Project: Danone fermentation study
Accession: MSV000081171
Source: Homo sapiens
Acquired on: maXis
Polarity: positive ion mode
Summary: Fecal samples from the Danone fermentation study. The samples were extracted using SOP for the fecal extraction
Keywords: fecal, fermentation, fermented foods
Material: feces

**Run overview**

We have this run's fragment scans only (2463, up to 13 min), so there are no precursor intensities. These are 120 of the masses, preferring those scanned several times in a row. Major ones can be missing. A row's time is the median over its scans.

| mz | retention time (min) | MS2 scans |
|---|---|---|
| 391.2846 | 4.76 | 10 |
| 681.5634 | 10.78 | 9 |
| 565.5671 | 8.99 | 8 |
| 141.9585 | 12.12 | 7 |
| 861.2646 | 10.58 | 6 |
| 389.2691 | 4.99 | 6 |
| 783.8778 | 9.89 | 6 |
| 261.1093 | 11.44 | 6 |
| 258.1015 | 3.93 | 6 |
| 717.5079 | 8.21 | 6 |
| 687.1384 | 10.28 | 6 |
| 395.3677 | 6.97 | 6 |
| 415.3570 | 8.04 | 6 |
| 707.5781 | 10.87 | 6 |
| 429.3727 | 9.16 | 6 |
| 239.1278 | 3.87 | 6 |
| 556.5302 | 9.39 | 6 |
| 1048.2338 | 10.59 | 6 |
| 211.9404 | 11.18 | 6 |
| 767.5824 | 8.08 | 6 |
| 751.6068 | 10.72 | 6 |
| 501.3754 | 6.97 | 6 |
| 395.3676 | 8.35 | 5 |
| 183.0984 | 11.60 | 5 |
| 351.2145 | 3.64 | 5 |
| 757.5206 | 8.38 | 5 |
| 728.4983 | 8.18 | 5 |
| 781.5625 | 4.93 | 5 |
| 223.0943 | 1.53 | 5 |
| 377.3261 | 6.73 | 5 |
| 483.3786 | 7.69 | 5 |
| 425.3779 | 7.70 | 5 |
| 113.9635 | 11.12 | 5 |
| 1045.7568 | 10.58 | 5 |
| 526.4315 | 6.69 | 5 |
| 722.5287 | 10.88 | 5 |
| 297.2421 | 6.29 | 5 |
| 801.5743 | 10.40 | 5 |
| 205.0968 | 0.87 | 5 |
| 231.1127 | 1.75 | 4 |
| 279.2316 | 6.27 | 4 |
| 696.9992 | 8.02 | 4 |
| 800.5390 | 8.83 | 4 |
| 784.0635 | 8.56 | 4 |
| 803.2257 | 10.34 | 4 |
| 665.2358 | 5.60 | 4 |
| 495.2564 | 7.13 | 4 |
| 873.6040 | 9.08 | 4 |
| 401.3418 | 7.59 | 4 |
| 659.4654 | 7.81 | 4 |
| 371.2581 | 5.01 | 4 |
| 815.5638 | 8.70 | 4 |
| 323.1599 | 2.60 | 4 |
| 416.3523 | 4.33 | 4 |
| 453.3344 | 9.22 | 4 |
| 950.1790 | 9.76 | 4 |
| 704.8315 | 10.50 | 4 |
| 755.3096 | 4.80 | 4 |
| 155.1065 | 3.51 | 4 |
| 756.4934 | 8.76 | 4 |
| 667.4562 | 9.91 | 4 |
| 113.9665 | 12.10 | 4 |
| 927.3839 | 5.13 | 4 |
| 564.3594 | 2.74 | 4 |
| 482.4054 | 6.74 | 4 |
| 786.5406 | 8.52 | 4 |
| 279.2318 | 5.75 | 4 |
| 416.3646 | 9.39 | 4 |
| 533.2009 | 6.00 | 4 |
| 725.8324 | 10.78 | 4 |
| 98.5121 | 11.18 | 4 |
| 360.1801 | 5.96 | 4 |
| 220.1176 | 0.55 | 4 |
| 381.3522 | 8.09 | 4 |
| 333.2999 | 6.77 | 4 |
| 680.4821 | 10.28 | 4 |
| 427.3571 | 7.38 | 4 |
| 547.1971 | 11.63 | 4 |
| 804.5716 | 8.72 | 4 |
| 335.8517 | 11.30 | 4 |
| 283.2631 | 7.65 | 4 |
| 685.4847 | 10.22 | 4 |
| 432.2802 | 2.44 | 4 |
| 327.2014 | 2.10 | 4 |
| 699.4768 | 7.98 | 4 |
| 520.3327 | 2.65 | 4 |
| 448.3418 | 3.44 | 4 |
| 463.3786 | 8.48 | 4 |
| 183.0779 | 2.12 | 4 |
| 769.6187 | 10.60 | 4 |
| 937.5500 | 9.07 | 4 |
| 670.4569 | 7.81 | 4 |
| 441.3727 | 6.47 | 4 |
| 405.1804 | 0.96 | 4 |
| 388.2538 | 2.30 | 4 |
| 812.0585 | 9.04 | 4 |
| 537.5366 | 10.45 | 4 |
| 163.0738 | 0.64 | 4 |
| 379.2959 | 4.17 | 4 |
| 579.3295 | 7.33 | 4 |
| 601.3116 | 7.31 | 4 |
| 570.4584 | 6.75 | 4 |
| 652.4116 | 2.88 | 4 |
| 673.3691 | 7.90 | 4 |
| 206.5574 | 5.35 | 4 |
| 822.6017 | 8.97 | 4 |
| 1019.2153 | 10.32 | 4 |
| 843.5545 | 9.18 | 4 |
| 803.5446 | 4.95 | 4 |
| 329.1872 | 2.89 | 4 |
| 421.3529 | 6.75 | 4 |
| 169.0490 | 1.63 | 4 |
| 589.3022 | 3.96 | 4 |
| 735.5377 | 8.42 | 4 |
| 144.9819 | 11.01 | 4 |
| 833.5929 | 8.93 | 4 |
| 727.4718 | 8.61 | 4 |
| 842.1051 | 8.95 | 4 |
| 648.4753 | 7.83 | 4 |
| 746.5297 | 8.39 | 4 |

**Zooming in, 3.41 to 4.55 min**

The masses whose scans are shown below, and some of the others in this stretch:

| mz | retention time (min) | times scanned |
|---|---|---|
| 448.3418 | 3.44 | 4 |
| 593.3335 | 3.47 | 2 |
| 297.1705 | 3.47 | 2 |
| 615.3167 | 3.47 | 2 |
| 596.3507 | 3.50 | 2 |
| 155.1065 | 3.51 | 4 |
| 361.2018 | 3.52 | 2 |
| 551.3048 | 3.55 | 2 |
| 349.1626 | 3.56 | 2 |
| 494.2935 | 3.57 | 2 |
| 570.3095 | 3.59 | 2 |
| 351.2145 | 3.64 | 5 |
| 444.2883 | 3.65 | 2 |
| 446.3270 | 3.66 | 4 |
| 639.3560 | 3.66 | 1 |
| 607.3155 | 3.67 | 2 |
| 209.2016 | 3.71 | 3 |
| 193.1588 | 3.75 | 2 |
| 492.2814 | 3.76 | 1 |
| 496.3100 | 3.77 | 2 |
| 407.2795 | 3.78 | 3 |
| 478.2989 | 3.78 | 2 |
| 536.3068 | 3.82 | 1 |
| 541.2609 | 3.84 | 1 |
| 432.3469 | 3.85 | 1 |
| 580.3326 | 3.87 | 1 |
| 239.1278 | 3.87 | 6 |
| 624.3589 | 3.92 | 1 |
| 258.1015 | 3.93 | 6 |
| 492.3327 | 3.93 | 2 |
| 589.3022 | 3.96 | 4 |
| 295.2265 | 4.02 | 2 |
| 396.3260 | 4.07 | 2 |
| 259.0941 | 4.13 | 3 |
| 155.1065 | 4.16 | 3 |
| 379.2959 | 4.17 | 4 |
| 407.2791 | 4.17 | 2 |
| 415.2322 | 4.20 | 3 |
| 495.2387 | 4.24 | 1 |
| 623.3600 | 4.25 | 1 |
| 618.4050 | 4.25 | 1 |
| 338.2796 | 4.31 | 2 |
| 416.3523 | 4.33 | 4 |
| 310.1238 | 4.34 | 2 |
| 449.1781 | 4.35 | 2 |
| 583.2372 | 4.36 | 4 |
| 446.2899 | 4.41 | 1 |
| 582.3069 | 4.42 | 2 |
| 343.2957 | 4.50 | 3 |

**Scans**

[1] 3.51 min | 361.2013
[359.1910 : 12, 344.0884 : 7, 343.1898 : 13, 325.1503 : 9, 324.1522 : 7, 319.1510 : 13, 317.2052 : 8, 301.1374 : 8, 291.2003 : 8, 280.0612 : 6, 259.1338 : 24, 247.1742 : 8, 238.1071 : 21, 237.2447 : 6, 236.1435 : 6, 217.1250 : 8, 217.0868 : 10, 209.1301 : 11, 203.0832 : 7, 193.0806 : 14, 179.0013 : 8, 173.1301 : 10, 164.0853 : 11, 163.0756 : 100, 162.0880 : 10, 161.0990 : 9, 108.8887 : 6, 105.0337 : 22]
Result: The ion is C21H29O5+. Confidence 0.97.
Peak formulas, by exact mass: 343.1898: C21H27O4+ (H2O lost) | 163.0756: C10H11O2+ (C11H18O3 lost) | 105.0337: C7H5O+

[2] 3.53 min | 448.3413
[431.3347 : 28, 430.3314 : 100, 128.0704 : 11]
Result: The ion is C27H46NO4+. Confidence 1.00. Class: Steroids and steroid derivatives.
Peak formulas, by exact mass: 430.3314: C27H44NO3+ (H2O lost) | 128.0704: C6H10NO2+

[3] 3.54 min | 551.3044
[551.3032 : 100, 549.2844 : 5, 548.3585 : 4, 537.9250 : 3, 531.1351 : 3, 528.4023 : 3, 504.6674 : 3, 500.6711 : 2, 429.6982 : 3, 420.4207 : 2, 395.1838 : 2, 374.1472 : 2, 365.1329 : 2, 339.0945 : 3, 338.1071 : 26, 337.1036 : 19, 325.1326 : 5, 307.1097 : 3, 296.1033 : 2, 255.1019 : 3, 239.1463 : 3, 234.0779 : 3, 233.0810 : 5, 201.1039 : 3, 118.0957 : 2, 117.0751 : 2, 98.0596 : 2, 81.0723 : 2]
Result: The ion is C24H48NaO12+. Another ion of the same compound would help confirm this.

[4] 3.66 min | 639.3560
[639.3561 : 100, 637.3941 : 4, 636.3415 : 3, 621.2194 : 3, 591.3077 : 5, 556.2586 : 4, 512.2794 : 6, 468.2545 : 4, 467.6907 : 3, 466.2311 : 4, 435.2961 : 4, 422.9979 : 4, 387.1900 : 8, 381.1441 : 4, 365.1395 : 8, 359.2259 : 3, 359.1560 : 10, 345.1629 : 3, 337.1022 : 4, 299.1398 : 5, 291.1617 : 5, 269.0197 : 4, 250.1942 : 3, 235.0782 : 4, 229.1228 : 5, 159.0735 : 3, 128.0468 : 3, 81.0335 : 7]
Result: The ion is C28H56NaO14+. Another ion of the same compound would help confirm this.

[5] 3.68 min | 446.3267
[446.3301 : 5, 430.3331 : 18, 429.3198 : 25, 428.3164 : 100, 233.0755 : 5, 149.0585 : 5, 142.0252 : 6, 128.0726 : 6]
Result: The ion is C27H44NO4+. A better scan would help confirm this. Confidence 0.97.
Peak formulas, by exact mass: 446.3301: C27H44NO4+ precursor | 428.3164: C27H42NO3+ (H2O lost) | 149.0585: C9H9O2+

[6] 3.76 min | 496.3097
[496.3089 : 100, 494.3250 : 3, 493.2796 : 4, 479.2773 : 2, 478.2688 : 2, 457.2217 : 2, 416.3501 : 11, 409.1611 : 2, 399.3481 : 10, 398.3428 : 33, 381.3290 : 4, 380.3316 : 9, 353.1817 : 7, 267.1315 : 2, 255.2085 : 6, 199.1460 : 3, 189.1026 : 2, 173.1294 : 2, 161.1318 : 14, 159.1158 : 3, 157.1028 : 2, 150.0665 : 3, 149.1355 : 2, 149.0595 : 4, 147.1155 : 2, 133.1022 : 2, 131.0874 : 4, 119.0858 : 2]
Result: The ion is C27H46NO5S+. Confidence 0.98. Class: Steroids and steroid derivatives.
Peak formulas, by exact mass: 496.3089: C27H46NO5S+ precursor | 416.3501: C27H46NO2+ (SO3 lost) | 398.3428: C27H44NO+ (H2O4S lost) | 161.1318: C12H17+ | 159.1158: C12H15+ | 149.0595: C9H9O2+ | 119.0858: C9H11+

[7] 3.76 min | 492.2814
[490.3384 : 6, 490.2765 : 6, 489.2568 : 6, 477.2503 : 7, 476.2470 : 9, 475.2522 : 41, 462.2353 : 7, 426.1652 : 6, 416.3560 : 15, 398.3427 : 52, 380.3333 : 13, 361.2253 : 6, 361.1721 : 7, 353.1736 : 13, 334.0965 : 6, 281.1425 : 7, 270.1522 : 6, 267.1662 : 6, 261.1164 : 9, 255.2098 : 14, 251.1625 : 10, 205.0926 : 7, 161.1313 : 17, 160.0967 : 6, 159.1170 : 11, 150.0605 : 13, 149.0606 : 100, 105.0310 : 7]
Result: Small ions: 160.0967 C7H14NO3+, 159.1170 C12H15+.

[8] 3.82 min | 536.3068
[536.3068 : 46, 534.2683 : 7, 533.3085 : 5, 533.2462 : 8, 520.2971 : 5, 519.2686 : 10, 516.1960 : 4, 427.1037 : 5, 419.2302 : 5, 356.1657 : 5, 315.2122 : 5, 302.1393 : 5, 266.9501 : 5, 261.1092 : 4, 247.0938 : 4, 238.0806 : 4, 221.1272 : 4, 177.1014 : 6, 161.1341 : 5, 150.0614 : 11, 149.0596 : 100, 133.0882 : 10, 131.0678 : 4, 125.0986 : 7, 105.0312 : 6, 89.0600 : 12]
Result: Tentative composition C25H46NO11+. Confidence 0.82.
Peak formulas, by exact mass: 536.3068: C25H46NO11+ precursor | 149.0596: C9H9O2+ | 89.0600: C4H9O2+

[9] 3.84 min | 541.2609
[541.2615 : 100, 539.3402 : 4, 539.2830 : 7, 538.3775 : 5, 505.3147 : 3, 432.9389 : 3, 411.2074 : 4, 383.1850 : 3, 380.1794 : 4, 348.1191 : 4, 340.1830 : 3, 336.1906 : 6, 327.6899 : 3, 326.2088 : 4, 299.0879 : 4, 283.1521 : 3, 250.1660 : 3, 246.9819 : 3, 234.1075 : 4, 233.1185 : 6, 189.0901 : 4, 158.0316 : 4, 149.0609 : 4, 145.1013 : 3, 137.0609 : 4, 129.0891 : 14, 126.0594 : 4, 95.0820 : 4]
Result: Tentative composition C25H42NaO11+. Another ion of the same compound would help confirm this.

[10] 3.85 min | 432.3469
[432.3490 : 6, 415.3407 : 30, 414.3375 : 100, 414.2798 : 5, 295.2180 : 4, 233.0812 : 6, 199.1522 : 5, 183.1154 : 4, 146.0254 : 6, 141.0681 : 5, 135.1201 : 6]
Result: The ion is C27H46NO3+. Confidence 0.95.
Peak formulas, by exact mass: 432.3490: C27H46NO3+ precursor | 414.3375: C27H44NO2+ (H2O lost)

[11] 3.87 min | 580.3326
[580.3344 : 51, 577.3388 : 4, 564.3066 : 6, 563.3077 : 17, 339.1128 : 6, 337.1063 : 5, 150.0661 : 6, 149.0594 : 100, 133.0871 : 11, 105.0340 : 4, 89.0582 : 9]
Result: The ion is C27H50NO12+. Confidence 0.91.
Peak formulas, by exact mass: 580.3344: C27H50NO12+ precursor | 563.3077: C27H47O12+ (NH3 lost) | 149.0594: C9H9O2+ | 105.0340: C7H5O+

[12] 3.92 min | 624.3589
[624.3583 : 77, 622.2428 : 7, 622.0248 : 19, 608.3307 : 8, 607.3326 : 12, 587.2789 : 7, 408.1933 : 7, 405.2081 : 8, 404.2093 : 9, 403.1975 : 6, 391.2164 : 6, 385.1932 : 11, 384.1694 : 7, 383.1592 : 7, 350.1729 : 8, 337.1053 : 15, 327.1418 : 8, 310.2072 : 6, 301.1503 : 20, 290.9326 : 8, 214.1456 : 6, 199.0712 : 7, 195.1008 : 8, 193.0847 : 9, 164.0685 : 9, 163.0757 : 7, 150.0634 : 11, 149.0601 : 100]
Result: Losses from the precursor: NH3 to 607.3326.

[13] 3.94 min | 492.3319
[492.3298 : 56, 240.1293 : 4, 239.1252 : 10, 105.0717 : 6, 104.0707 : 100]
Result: Tentative composition C28H46NO6+. Confidence 0.83. Class: Steroids and steroid derivatives.
Peak formulas, by exact mass: 492.3298: C28H46NO6+ precursor | 104.0707: C4H10NO2+

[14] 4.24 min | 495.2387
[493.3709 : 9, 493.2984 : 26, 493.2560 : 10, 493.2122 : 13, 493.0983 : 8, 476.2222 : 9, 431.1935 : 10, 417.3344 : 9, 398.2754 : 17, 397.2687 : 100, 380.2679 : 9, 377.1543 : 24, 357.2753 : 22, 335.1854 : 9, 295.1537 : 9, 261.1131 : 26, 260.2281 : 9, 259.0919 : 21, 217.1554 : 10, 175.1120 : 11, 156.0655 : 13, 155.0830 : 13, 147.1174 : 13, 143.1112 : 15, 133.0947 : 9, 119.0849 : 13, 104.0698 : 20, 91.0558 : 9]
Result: Tentative composition C24H40NaO7S+.

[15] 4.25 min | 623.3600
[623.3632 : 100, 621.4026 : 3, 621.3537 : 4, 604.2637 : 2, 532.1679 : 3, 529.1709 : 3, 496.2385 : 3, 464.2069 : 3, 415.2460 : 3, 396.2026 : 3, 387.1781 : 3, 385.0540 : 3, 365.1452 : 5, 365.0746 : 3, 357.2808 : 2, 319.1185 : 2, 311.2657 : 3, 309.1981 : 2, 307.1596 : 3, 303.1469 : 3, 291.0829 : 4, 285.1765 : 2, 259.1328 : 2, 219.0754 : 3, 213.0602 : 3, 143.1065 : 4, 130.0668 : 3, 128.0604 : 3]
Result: Tentative composition C28H56NaO13+. Another ion of the same compound would help confirm this.

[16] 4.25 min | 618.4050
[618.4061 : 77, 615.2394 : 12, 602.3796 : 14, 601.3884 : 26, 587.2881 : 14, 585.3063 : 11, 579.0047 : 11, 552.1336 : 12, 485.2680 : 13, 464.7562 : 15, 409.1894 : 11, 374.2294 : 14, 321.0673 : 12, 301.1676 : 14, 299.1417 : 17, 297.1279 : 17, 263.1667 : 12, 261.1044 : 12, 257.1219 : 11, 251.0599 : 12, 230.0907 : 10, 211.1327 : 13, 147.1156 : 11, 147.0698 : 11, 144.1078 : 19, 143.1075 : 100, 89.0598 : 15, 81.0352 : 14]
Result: Tentative composition C28H60NO13+. A better scan would help confirm this.

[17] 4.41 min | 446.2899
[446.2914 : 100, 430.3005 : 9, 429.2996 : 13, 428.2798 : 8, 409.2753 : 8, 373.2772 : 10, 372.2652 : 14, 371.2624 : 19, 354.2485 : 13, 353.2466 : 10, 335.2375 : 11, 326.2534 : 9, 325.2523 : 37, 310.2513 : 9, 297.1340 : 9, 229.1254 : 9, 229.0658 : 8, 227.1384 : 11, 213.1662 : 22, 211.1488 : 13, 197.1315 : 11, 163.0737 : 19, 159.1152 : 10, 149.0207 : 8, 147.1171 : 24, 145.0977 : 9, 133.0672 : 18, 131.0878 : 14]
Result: The ion is C26H40NO5+.

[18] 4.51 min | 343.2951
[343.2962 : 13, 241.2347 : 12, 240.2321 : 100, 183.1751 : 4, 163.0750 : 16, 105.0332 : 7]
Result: The ion is C19H39N2O3+. Confidence 1.00. Class: Carboxylic acids and derivatives.
Peak formulas, by exact mass: 343.2962: C19H39N2O3+ precursor | 240.2321: C15H30NO+ (C4H9NO2 lost) | 163.0750: C10H11O2+ | 105.0332: C7H5O+

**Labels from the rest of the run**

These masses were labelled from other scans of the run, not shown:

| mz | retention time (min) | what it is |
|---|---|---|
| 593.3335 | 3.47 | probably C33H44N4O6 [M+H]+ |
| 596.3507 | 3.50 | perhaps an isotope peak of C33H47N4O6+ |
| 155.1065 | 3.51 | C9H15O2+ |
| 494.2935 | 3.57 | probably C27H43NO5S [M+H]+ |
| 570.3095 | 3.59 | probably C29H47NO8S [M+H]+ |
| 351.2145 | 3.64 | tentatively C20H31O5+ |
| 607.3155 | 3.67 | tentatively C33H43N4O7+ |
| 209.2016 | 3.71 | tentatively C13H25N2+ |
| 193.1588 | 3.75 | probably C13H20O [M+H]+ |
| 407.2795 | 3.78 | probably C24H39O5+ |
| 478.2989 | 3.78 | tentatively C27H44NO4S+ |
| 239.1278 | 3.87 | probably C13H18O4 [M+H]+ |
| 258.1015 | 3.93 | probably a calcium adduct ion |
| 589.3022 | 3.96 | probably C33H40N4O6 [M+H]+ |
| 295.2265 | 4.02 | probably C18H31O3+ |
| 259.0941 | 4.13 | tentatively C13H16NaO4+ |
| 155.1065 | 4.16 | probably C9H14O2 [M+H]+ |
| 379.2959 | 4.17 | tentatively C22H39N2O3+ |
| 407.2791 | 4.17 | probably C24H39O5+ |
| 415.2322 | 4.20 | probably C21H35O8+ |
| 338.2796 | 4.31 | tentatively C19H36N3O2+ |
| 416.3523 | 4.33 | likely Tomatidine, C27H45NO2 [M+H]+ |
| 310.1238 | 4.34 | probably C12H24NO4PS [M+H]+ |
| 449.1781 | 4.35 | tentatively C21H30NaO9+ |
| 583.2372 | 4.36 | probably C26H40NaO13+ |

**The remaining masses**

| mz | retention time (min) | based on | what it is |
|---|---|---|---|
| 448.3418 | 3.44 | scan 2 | C27H46NO4+ |
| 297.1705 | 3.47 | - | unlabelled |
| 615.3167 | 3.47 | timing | probably [M+Na]+ of the molecule that gives 593.3335 (C33H44N4O6) |
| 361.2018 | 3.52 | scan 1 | C21H29O5+ |
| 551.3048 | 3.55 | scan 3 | probably C24H48NaO12+ |
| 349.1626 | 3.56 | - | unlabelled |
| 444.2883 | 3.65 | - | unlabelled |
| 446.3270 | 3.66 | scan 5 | probably C27H44NO4+ |
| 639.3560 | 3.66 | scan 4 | probably C28H56NaO14+ |
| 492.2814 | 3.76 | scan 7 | unlabelled |
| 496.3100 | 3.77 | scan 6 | C27H46NO5S+ |
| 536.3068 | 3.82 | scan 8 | tentatively C25H46NO11+ |
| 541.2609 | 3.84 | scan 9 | tentatively C25H42NaO11+ |
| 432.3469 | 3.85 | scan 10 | C27H46NO3+ |
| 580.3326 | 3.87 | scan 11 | C27H50NO12+ |
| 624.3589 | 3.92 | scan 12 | unlabelled |
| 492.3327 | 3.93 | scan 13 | tentatively C28H46NO6+ |
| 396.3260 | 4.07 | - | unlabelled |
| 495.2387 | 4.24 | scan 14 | tentatively C24H40NaO7S+ |
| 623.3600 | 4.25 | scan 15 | tentatively C28H56NaO13+ |
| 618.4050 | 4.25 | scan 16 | tentatively C28H60NO13+ |
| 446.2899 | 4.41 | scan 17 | probably C26H40NO5+ |
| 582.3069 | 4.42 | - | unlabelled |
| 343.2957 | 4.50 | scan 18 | C19H39N2O3+ |

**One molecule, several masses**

- At 3.47 min, 2 masses probably come from one molecule, C33H44N4O6: 593.3335 [M+H]+ and 615.3167 [M+Na]+.